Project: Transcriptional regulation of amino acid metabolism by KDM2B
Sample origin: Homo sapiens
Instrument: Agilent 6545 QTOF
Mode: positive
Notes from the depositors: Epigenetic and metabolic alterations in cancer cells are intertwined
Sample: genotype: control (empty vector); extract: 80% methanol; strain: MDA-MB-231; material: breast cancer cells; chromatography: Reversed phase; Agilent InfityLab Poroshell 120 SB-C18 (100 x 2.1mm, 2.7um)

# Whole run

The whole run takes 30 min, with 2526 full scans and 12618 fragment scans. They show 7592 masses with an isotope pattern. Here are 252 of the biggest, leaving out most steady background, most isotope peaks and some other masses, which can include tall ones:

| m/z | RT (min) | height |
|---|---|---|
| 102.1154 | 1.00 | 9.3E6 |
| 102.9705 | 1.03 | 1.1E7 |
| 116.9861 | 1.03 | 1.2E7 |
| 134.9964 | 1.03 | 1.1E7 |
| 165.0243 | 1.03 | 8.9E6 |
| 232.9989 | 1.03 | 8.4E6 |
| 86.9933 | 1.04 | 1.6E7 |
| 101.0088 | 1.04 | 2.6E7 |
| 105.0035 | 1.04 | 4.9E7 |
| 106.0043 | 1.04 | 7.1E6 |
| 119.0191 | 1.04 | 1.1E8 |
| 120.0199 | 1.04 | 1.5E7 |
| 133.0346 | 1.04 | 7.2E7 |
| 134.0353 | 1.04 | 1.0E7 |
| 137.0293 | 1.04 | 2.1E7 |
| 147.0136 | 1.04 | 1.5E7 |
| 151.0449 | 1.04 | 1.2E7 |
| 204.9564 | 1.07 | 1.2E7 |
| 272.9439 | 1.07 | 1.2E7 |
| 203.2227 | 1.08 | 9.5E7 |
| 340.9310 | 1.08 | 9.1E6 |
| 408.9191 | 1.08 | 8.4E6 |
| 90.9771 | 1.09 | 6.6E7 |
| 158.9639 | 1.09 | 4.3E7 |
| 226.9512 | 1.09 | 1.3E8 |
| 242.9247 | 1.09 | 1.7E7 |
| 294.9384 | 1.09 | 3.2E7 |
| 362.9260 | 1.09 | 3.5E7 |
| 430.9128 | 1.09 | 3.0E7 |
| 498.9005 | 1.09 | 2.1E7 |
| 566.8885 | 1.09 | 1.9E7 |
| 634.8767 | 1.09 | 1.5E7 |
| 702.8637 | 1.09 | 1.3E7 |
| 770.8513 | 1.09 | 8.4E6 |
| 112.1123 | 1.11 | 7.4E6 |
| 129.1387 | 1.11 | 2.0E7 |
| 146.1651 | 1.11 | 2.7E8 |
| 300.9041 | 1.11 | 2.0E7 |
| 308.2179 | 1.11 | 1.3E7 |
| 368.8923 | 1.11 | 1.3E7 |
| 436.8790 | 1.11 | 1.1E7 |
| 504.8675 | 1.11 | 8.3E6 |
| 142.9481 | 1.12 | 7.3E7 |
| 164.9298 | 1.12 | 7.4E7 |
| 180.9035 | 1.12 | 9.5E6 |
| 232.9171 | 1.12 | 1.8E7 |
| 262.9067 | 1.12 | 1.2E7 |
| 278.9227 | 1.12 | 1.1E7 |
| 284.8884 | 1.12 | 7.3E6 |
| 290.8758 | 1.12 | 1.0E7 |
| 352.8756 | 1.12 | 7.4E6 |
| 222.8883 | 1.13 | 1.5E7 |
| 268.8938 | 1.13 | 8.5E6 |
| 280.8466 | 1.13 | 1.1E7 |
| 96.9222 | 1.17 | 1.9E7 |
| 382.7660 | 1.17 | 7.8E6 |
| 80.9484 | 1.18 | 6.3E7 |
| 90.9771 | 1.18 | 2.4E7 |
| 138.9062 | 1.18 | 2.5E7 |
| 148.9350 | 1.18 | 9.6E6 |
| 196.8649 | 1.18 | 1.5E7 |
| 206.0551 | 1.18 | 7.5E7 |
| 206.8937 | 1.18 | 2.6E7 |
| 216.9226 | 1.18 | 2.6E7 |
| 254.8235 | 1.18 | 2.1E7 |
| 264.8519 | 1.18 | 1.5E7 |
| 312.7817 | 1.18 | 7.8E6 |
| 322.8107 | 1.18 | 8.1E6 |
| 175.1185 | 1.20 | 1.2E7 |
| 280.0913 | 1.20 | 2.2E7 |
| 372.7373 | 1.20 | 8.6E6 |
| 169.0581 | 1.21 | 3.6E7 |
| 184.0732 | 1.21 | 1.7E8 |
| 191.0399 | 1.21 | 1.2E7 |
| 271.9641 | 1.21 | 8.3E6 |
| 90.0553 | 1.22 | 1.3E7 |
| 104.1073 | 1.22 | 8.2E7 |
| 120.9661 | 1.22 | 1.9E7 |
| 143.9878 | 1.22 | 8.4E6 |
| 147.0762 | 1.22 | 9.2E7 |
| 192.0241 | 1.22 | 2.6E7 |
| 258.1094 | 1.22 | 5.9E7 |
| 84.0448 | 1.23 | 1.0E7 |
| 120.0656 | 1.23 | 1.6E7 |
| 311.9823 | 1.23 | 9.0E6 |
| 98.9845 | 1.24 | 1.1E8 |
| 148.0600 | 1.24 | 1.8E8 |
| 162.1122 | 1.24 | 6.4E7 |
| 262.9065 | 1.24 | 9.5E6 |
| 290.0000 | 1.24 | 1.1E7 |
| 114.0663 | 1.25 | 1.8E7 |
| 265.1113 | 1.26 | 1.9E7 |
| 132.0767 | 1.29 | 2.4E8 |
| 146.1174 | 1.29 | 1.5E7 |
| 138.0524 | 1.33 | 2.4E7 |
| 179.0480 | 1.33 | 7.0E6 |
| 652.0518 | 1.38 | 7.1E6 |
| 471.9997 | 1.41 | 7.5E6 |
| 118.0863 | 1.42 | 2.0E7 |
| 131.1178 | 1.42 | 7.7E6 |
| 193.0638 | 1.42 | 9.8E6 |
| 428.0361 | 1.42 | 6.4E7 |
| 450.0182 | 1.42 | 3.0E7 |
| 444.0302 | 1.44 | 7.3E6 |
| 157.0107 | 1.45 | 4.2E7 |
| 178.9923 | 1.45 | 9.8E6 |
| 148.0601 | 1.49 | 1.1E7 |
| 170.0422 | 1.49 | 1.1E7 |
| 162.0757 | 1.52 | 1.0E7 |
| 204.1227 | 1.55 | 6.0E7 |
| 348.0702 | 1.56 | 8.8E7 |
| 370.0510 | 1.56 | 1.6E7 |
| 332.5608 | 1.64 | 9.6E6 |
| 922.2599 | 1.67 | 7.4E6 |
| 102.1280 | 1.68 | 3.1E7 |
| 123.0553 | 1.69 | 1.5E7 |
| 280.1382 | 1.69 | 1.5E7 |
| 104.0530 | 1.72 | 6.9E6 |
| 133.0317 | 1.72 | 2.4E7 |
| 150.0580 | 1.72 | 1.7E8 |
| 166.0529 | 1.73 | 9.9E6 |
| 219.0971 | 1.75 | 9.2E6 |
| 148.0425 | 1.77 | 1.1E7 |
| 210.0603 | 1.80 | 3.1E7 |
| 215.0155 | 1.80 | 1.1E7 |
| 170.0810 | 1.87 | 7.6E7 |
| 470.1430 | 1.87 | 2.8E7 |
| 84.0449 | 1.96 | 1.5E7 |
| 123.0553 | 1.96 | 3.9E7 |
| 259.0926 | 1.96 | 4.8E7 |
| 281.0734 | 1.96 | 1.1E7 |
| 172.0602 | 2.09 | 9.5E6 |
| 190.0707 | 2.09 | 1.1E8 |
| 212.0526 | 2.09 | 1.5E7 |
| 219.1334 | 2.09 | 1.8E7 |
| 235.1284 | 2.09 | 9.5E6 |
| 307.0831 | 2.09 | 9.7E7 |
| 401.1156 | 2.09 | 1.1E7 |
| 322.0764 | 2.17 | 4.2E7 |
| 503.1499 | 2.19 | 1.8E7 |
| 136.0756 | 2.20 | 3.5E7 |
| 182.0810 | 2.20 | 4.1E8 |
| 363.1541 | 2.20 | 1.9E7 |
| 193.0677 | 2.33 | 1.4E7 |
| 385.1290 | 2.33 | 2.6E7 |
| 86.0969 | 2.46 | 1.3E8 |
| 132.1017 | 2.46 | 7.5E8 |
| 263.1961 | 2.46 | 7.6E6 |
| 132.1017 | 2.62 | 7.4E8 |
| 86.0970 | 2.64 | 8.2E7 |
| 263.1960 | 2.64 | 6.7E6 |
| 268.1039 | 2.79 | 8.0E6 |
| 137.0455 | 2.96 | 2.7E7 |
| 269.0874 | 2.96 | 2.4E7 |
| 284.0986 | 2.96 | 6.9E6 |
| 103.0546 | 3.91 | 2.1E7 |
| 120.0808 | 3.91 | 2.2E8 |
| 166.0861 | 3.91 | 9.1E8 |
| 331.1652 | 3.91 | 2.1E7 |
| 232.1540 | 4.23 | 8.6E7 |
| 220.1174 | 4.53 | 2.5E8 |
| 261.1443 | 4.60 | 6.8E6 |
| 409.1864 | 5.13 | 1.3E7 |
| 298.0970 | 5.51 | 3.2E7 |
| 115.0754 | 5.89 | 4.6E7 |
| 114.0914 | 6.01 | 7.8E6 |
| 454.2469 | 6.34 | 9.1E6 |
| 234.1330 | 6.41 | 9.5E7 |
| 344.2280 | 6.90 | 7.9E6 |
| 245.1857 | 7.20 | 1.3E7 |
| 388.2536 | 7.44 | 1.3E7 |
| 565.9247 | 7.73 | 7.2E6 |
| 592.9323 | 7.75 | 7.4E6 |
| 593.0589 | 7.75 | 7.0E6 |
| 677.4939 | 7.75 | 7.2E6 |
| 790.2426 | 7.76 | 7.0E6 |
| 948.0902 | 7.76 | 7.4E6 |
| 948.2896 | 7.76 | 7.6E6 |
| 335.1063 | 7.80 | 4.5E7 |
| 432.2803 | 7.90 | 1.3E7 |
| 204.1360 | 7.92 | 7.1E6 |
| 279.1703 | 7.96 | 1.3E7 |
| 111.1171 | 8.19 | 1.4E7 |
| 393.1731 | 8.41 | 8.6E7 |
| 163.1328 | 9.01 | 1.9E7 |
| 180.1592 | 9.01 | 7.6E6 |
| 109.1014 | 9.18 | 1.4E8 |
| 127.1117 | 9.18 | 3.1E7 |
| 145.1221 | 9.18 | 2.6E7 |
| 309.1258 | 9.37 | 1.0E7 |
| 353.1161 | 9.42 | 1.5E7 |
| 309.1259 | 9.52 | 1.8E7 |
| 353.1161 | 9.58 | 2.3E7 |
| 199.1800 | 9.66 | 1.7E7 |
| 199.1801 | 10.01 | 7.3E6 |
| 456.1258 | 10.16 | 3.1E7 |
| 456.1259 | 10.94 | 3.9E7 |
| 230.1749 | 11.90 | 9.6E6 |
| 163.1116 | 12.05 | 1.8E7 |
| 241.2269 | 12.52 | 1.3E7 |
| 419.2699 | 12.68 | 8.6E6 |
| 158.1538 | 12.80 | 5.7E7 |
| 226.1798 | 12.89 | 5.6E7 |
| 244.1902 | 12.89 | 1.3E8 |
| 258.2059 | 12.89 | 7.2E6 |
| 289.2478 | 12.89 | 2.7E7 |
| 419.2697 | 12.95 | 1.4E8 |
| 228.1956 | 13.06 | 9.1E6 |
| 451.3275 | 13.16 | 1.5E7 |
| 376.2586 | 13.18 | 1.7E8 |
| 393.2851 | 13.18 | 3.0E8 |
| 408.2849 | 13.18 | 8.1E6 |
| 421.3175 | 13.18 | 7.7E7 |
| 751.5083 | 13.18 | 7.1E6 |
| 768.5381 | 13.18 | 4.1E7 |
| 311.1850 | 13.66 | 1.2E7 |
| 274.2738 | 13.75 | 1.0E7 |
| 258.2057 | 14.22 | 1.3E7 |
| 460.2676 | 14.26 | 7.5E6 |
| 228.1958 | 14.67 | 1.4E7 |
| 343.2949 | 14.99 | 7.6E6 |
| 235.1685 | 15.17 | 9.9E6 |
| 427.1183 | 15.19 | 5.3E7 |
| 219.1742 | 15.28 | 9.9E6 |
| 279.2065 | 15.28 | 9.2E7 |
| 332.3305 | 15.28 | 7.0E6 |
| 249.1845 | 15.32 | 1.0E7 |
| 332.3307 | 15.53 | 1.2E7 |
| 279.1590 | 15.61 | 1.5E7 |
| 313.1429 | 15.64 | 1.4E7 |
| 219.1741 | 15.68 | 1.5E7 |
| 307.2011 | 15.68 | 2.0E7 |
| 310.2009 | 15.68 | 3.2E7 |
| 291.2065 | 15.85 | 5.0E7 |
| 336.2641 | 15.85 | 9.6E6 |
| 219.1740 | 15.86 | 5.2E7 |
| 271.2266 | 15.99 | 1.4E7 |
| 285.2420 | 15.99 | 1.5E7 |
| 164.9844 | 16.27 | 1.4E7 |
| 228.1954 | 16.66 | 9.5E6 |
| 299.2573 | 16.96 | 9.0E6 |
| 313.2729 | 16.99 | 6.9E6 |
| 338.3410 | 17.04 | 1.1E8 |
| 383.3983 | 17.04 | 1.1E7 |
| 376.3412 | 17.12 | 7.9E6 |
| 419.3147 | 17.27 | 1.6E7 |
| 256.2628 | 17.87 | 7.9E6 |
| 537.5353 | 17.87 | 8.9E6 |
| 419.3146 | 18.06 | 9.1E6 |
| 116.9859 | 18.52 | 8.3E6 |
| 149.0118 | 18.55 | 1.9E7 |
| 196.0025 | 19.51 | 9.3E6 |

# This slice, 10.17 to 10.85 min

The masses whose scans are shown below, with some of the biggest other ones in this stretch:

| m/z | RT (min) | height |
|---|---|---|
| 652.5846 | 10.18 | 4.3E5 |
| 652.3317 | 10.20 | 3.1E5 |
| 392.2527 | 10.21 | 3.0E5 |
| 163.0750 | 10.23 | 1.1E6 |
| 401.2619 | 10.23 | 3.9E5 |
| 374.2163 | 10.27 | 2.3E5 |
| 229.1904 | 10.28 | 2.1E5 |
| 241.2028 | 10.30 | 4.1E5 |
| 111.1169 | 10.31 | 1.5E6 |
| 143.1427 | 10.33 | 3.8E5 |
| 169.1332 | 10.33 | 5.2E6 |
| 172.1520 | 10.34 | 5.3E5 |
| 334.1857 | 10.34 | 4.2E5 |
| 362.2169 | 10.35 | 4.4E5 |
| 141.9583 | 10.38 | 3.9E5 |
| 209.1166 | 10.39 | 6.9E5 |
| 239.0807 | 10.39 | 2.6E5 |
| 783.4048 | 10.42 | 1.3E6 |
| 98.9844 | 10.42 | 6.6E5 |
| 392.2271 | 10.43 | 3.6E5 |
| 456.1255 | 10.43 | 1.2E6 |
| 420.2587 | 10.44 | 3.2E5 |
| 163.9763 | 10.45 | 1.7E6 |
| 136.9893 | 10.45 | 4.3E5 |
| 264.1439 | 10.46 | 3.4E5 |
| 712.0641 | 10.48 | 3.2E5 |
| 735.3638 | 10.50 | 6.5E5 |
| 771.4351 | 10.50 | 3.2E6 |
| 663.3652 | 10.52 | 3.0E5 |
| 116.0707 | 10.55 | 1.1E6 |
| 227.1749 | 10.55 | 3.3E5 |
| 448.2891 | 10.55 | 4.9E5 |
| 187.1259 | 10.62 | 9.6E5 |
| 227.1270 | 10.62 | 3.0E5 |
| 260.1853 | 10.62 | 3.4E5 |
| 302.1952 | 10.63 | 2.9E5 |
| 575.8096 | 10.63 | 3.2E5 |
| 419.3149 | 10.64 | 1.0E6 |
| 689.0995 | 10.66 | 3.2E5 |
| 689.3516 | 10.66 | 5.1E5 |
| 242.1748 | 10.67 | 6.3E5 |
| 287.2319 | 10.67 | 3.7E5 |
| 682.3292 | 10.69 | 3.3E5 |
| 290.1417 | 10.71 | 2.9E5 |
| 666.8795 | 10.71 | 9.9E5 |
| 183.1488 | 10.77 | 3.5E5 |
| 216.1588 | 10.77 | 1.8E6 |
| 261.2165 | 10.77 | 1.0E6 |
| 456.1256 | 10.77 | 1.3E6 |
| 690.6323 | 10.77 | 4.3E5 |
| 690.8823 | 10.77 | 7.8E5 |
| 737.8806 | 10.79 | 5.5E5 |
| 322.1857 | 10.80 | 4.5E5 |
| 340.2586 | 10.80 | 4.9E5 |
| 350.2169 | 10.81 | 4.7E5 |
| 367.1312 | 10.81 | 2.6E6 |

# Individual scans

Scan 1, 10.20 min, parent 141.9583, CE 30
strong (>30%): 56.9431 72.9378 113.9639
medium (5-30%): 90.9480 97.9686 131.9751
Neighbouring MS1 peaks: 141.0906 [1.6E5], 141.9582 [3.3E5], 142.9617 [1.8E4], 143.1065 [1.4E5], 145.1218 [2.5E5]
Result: Likely inorganic or metal-containing ion. Estimated probability 0.80.

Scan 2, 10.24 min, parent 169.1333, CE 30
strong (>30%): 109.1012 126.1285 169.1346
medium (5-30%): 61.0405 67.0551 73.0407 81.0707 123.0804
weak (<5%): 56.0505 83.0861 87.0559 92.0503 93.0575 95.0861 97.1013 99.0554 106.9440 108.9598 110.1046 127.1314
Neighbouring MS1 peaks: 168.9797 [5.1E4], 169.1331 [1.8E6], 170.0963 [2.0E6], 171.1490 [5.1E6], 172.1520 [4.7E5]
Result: C9H17N2O+; most likely C9H16N2O as [M+H]+. No structure assigned. Estimated probability 0.84.
Fragment ions: 67.0551 C5H7+ (loss of C4H10N2O); 73.0407 C2H5N2O+ (loss of C7H12); 81.0707 C6H9+ (loss of C3H8N2O); 97.1013 C7H13+ (loss of C2H4N2O); 109.1012 C8H13+ (loss of CH4N2O); 123.0804 C8H11O+ (loss of CH6N2); 126.1285 C8H16N+ (loss of HNCO); 169.1346 C9H17N2O+ (precursor)

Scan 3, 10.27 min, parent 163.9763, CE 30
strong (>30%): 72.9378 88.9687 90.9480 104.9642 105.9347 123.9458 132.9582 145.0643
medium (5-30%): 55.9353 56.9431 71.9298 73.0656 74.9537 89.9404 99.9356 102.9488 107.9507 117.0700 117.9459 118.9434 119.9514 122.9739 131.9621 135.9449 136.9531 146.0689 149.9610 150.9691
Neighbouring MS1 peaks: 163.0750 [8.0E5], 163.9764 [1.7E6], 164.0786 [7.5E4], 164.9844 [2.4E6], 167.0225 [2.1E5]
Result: Likely inorganic or metal-containing ion. Estimated probability 0.80.

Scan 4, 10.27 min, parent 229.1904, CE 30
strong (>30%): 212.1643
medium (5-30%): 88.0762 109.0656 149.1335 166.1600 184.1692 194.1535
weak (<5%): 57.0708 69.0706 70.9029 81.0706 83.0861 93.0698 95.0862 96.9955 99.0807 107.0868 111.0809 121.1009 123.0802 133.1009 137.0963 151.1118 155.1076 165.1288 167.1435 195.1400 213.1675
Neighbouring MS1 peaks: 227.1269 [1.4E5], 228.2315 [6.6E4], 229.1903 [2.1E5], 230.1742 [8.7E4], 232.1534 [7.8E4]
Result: C12H25N2O2+; most likely C12H21NO2 as [M+NH4]+. No structure assigned. Estimated probability 0.84.
Fragment ions: 83.0861 C6H11+ (loss of C6H14N2O2); 88.0762 C4H10NO+ (loss of C8H15NO); 109.0656 C7H9O+; 111.0809 C7H11O+ (loss of C5H14N2O); 121.1009 C9H13+; 149.1335 C11H17+; 165.1288 C11H17O+; 166.1600 C11H20N+ (loss of CH5NO2); 167.1435 C11H19O+ (loss of CH6N2O); 184.1692 C11H22NO+ (loss of CH3NO); 212.1643 C12H22NO2+ (loss of NH3)

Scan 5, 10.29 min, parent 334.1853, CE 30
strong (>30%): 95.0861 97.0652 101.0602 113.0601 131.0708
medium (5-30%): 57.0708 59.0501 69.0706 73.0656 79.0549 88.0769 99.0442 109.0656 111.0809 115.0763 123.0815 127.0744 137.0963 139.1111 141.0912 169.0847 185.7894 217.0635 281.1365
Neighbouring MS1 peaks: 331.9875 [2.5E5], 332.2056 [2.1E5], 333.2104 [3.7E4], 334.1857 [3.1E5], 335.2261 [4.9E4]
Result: C15H28NO7+; most likely C15H24O7 as [M+NH4]+. No structure assigned. Estimated probability 0.86.
Chance of each structure for C15H24O7 [M+NH4]+: CC1(C)OCC(C2OC(C)(C)OC2C2OC(C)(C)OC2=O)O1 (11%); other (89%)
Fragment ions: 57.0708 C4H9+; 59.0501 C3H7O+; 69.0706 C5H9+; 73.0656 C4H9O+; 79.0549 C6H7+; 95.0861 C7H11+; 97.0652 C6H9O+; 99.0442 C5H7O2+; 101.0602 C5H9O2+; 109.0656 C7H9O+; 111.0809 C7H11O+; 113.0601 C6H9O2+; 115.0763 C6H11O2+; 123.0815 C8H11O+; 131.0708 C6H11O3+; 137.0963 C9H13O+ (loss of C6H15NO6); 141.0912 C8H13O2+ (loss of C7H15NO5)

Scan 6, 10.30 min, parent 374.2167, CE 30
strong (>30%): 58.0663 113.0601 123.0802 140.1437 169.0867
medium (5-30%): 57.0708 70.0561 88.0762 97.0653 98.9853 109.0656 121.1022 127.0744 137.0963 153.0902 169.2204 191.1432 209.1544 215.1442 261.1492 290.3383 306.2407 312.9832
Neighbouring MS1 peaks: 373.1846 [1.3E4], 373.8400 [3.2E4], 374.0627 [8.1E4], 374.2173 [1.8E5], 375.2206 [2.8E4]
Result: The ion is C18H32NO7+. Estimated probability 0.98.
Fragment ions: 57.0708 C4H9+; 97.0653 C6H9O+; 109.0656 C7H9O+; 113.0601 C6H9O2+; 121.1022 C9H13+; 123.0802 C8H11O+; 137.0963 C9H13O+; 169.0867 C9H13O3+; 191.1432 C13H19O+ (loss of C5H13NO6); 209.1544 C13H21O2+ (loss of C5H11NO5); 215.1442 C15H19O+; 261.1492 C16H21O3+

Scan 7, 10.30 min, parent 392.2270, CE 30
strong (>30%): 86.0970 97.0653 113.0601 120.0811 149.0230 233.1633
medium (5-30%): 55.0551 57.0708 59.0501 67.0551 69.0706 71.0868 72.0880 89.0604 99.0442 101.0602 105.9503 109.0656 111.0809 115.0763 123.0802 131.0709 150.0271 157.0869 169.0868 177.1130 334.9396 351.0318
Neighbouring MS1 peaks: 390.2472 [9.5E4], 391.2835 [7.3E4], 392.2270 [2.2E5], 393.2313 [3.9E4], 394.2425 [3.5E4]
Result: The ion is C18H34NO8+. A better scan would help confirm this. Estimated probability 0.97.
Fragment ions: 55.0551 C4H7+; 57.0708 C4H9+; 59.0501 C3H7O+; 67.0551 C5H7+; 69.0706 C5H9+; 71.0868 C5H11+; 89.0604 C4H9O2+; 97.0653 C6H9O+; 99.0442 C5H7O2+; 101.0602 C5H9O2+; 109.0656 C7H9O+; 111.0809 C7H11O+; 113.0601 C6H9O2+; 115.0763 C6H11O2+; 123.0802 C8H11O+; 131.0709 C6H11O3+; 149.0230 C8H5O3+; 157.0869 C8H13O3+; 169.0868 C9H13O3+; 177.1130 C8H17O4+

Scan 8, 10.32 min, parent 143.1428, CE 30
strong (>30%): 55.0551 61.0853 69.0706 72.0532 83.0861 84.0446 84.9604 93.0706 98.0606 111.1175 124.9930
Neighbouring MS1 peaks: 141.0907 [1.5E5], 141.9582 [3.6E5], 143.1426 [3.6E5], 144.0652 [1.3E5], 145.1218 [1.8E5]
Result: A weak lead: FOH 9:1, C9H18O, [M+H]+.

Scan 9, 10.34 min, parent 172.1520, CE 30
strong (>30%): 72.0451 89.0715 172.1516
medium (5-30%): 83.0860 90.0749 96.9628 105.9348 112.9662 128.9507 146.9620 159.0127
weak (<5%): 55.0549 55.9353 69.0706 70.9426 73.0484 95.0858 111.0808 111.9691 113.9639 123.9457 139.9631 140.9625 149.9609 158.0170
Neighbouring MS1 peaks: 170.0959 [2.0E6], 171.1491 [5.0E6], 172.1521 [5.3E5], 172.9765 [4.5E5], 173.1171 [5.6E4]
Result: Tentatively 3-Cyclohexyl-1,1-dimethylurea, CN(C)C(=O)NC1CCCCC1 (C9H18N2O, [M+H]+). What was isolated is the M+1 isotope of that ion. Estimated probability 0.62.

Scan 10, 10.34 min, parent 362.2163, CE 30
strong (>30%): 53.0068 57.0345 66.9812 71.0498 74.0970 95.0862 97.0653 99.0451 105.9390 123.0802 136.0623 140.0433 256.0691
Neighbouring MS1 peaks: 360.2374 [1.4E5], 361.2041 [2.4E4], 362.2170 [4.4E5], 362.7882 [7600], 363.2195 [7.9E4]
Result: Best ion formula, uncertain: C17H32NO7+. A better scan would help confirm this. Estimated probability 0.84.
Chance of each structure for C17H28O7 [M+NH4]+: Monic acid A, CC(=CC(=O)O)CC1OCC(CC2OC2C(C)C(C)O)C(O)C1O (14%); [6-oxo-6-(2-prop-2-enoyloxyethoxy)hexyl] 6-hydroxyhexanoate, C=CC(=O)OCCOC(=O)CCCCCOC(=O)CCCCCO (3%); other (83%)
Fragment ions: 57.0345 C3H5O+; 71.0498 C4H7O+; 74.0970 C4H12N+; 95.0862 C7H11+; 97.0653 C6H9O+; 99.0451 C5H7O2+; 123.0802 C8H11O+

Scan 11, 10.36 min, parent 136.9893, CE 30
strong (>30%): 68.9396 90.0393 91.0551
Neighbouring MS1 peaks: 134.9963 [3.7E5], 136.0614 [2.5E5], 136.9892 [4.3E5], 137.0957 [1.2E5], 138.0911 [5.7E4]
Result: Reads as iron adduct ion (FeC2H9O3+). A better scan would help confirm this. Estimated probability 0.93.

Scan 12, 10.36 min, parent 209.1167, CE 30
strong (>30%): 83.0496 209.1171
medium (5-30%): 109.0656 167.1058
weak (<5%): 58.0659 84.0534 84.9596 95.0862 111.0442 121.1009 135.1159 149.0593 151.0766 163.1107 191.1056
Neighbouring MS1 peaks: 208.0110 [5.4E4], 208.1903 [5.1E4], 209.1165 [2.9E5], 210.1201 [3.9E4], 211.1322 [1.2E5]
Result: The ion is C12H17O3+. Estimated probability 0.99.
Fragment ions: 83.0496 C5H7O+ (loss of C7H10O2); 109.0656 C7H9O+ (loss of C5H8O2); 111.0442 C6H7O2+ (loss of C6H10O); 121.1009 C9H13+ (loss of C3H4O3); 149.0593 C9H9O2+ (loss of C3H8O); 209.1171 C12H17O3+ (precursor)

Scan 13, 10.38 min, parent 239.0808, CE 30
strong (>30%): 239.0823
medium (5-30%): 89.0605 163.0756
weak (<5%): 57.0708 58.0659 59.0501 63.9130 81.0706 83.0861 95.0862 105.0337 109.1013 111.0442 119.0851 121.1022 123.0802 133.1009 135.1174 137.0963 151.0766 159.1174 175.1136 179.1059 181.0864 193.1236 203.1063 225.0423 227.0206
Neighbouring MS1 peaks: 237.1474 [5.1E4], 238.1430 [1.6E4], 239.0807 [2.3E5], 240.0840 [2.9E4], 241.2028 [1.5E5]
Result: Best ion formula, uncertain: C14H11N2O2+.

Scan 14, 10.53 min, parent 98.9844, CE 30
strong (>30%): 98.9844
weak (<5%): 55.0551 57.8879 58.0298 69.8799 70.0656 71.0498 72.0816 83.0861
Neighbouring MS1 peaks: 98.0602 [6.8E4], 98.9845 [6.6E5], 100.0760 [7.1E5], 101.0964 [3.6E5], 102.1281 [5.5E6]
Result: No annotation.

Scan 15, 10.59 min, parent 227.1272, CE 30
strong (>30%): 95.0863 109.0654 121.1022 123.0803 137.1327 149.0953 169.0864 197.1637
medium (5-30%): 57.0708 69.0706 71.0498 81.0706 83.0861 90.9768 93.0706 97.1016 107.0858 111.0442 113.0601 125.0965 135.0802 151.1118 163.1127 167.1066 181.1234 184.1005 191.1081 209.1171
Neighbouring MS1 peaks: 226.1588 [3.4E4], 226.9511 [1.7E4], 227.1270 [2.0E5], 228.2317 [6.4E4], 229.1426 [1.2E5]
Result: C12H19O4+; most likely C12H18O4 as [M+H]+. No structure assigned. Estimated probability 0.95.
Fragment ions: 57.0708 C4H9+ (loss of C8H10O4); 69.0706 C5H9+ (loss of C7H10O4); 71.0498 C4H7O+ (loss of C8H12O3); 81.0706 C6H9+ (loss of C6H10O4); 83.0861 C6H11+ (loss of C6H8O4); 93.0706 C7H9+ (loss of C5H10O4); 95.0863 C7H11+ (loss of C5H8O4); 97.1016 C7H13+ (loss of C5H6O4); 107.0858 C8H11+ (loss of C4H8O4); 109.0654 C7H9O+ (loss of C5H10O3); 111.0442 C6H7O2+ (loss of C6H12O2); 113.0601 C6H9O2+ (loss of C6H10O2); 121.1022 C9H13+ (loss of C3H6O4); 123.0803 C8H11O+ (loss of C4H8O3); 125.0965 C8H13O+ (loss of C4H6O3); 135.0802 C9H11O+ (loss of C3H8O3); 137.1327 C10H17+ (loss of C2H2O4); 151.1118 C10H15O+ (loss of C2H4O3); 163.1127 C11H15O+ (loss of CH2O2 + H2O); 167.1066 C10H15O2+ (loss of C2H4O2); 169.0864 C9H13O3+ (loss of C3H6O); 181.1234 C11H17O2+ (loss of CH2O2); 191.1081 C12H15O2+ (loss of 2 H2O); 209.1171 C12H17O3+ (loss of H2O)

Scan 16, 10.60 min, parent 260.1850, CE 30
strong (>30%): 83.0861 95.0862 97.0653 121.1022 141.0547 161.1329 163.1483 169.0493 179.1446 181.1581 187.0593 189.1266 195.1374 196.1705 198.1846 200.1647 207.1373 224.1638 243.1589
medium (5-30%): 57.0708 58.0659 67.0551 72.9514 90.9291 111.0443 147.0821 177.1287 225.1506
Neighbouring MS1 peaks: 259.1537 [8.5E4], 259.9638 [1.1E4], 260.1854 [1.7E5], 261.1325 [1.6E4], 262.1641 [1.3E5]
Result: The ion is C13H26NO4+. Estimated probability 1.00.
Fragment ions: 57.0708 C4H9+; 67.0551 C5H7+ (loss of C8H19NO4); 83.0861 C6H11+ (loss of C7H15NO4); 95.0862 C7H11+ (loss of C6H15NO4); 97.0653 C6H9O+ (loss of C7H17NO3); 111.0443 C6H7O2+; 121.1022 C9H13+; 141.0547 C7H9O3+; 161.1329 C12H17+; 163.1483 C12H19+; 177.1287 C12H17O+; 179.1446 C12H19O+; 196.1705 C12H22NO+ (loss of CH2O2 + H2O); 200.1647 C11H22NO2+ (loss of C2H4O2); 243.1589 C13H23O4+ (loss of NH3)

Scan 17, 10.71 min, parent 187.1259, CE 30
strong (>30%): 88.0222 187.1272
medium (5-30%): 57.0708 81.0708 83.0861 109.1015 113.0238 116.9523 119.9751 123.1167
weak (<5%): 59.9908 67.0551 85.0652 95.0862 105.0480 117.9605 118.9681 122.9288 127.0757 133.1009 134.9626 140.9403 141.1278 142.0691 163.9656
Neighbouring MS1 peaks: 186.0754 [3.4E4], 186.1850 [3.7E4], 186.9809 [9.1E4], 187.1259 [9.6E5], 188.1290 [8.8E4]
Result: Tentatively 3-cyclohexyl-1,1-dimethylthiourea, CN(C)C(=S)NC1CCCCC1 (C9H18N2S, [M+H]+). A better scan would help confirm this. Estimated probability 0.57.
Chance of each structure for C9H18N2S [M+H]+: 3-cyclohexyl-1,1-dimethylthiourea, CN(C)C(=S)NC1CCCCC1 (57%); other (43%)
Fragment ions: 57.0708 C4H9+ (loss of C5H10N2S); 81.0708 C6H9+ (loss of C3H10N2S); 83.0861 C6H11+ (loss of C3H8N2S); 88.0222 C3H6NS+ (loss of C6H13N); 105.0480 C3H9N2S+ (loss of C6H10); 109.1015 C8H13+ (loss of CH6N2S); 123.1167 C9H15+ (loss of H4N2S); 142.0691 C7H12NS+ (loss of C2H7N); 187.1272 C9H19N2S+ (precursor)

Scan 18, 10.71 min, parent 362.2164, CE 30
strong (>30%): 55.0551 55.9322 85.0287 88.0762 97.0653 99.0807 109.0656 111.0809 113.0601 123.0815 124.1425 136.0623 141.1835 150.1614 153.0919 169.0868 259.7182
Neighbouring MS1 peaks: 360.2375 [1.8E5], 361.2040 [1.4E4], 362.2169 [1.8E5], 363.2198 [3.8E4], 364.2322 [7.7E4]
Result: Best ion formula, uncertain: C17H32NO7+. A better scan would help confirm this. Estimated probability 0.84.
Chance of each structure: Monic acid A, CC(=CC(=O)O)CC1OCC(CC2OC2C(C)C(C)O)C(O)C1O as [M+NH4]+ (9%); CC(C)(C)OC(=O)N1C(C2OC(C)(C)OC2C(O)CO)COC1(C)C as [M+H]+ (6%); [6-oxo-6-(2-prop-2-enoyloxyethoxy)hexyl] 6-hydroxyhexanoate, C=CC(=O)OCCOC(=O)CCCCCOC(=O)CCCCCO as [M+NH4]+ (4%); other (81%)
Fragment ions: 55.0551 C4H7+; 85.0287 C4H5O2+; 88.0762 C4H10NO+; 97.0653 C6H9O+; 99.0807 C6H11O+; 109.0656 C7H9O+; 111.0809 C7H11O+; 113.0601 C6H9O2+; 123.0815 C8H11O+; 153.0919 C9H13O2+; 169.0868 C9H13O3+ (loss of C8H19NO4)

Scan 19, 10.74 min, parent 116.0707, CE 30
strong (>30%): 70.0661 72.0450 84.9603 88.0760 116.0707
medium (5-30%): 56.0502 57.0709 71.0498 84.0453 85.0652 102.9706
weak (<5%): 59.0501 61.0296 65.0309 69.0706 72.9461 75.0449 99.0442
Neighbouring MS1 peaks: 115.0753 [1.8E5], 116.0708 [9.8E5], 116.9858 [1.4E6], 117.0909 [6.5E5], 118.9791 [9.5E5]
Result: C5H10NO2+; most likely C5H9NO2 as [M+H]+. No structure assigned. Estimated probability 0.76.
Fragment ions: 56.0502 C3H6N+ (loss of C2H4O2); 57.0709 C4H9+ (loss of CHNO2); 70.0661 C4H8N+ (loss of CH2O2); 71.0498 C4H7O+ (loss of CH3NO); 72.0450 C3H6NO+ (loss of C2H4O); 84.0453 C4H6NO+ (loss of CH4O); 88.0760 C4H10NO+ (loss of CO); 99.0442 C5H7O2+ (loss of NH3); 116.0707 C5H10NO2+ (precursor)

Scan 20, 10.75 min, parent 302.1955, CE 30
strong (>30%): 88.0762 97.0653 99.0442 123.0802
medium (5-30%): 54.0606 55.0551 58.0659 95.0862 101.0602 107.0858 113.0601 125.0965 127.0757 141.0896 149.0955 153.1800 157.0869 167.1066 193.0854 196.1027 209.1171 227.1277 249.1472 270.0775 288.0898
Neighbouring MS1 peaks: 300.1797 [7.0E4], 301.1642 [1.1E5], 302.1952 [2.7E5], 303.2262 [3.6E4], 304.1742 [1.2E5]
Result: The ion is C15H28NO5+. Estimated probability 0.99.
Fragment ions: 55.0551 C4H7+; 95.0862 C7H11+; 97.0653 C6H9O+; 99.0442 C5H7O2+; 101.0602 C5H9O2+; 107.0858 C8H11+ (loss of C7H17NO5); 113.0601 C6H9O2+ (loss of C9H19NO3); 123.0802 C8H11O+ (loss of C7H17NO4); 125.0965 C8H13O+ (loss of C7H15NO4); 127.0757 C7H11O2+ (loss of C8H17NO3); 157.0869 C8H13O3+ (loss of C7H15NO2); 167.1066 C10H15O2+ (loss of C5H13NO3); 209.1171 C12H17O3+; 227.1277 C12H19O4+ (loss of C3H9NO)

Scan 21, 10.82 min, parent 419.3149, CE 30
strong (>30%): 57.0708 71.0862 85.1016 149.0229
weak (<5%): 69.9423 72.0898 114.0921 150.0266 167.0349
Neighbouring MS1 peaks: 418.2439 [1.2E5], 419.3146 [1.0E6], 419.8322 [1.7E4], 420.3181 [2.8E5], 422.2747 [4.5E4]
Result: Low-mass fragments fit 85.1016 C6H13+, 71.0862 C5H11+.

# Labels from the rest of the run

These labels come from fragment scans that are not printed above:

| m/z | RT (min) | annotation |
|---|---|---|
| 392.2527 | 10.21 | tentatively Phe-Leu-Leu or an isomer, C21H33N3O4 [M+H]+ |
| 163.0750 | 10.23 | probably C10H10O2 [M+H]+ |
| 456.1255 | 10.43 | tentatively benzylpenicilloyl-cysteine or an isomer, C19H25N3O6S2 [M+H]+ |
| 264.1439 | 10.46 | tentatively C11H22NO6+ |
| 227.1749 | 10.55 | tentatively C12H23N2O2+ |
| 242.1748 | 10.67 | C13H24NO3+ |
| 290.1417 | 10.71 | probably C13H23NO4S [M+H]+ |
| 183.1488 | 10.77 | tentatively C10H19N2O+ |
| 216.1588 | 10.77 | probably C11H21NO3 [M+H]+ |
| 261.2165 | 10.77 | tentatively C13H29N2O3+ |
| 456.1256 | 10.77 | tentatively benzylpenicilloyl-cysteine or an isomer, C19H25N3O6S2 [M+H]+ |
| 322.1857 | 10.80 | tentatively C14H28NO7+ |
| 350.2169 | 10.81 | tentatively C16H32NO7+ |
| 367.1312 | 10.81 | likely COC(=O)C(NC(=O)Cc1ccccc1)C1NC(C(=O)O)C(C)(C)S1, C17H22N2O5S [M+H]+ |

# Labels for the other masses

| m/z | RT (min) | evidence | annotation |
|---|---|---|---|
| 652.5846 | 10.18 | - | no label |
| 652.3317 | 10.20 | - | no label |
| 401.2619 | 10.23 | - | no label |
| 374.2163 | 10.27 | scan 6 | C18H32NO7+ |
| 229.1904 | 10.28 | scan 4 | probably C12H21NO2 [M+NH4]+ |
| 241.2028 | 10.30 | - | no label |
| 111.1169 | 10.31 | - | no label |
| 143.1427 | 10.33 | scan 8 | tentatively FOH 9:1, C9H18O [M+H]+ |
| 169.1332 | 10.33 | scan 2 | probably C9H16N2O [M+H]+ |
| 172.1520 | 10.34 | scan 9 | perhaps an isotope peak of C9H19N2O+ |
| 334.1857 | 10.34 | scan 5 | probably C15H24O7 [M+NH4]+ |
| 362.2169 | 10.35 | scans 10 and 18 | tentatively C17H32NO7+ |
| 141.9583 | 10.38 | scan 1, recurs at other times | probably an inorganic or metal-containing ion (perhaps background, or a peak's tail) |
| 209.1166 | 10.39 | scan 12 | C12H17O3+ |
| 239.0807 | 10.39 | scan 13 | tentatively C14H11N2O2+ |
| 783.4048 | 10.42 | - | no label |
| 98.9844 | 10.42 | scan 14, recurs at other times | no label (perhaps background, or a peak's tail) |
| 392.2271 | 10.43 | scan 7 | probably C18H34NO8+ |
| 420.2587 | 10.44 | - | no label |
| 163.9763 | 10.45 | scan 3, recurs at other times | probably an inorganic or metal-containing ion (perhaps background, or a peak's tail) |
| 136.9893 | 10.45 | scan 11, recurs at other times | probably an iron adduct ion (perhaps background, or a peak's tail) |
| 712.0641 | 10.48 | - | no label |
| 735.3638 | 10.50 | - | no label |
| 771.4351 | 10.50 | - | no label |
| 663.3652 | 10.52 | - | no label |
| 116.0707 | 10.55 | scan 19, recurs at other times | probably C5H9NO2 [M+H]+ (perhaps background, or a peak's tail) |
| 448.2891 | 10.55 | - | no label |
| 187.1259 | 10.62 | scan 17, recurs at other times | tentatively 3-cyclohexyl-1,1-dimethylthiourea, C9H18N2S [M+H]+ (perhaps background, or a peak's tail) |
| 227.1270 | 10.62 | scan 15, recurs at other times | probably C12H18O4 [M+H]+ (perhaps background, or a peak's tail) |
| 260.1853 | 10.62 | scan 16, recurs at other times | C13H26NO4+ (perhaps background, or a peak's tail) |
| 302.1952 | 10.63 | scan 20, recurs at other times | C15H28NO5+ (perhaps background, or a peak's tail) |
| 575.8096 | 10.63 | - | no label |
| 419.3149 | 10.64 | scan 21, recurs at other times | no label (perhaps background, or a peak's tail) |
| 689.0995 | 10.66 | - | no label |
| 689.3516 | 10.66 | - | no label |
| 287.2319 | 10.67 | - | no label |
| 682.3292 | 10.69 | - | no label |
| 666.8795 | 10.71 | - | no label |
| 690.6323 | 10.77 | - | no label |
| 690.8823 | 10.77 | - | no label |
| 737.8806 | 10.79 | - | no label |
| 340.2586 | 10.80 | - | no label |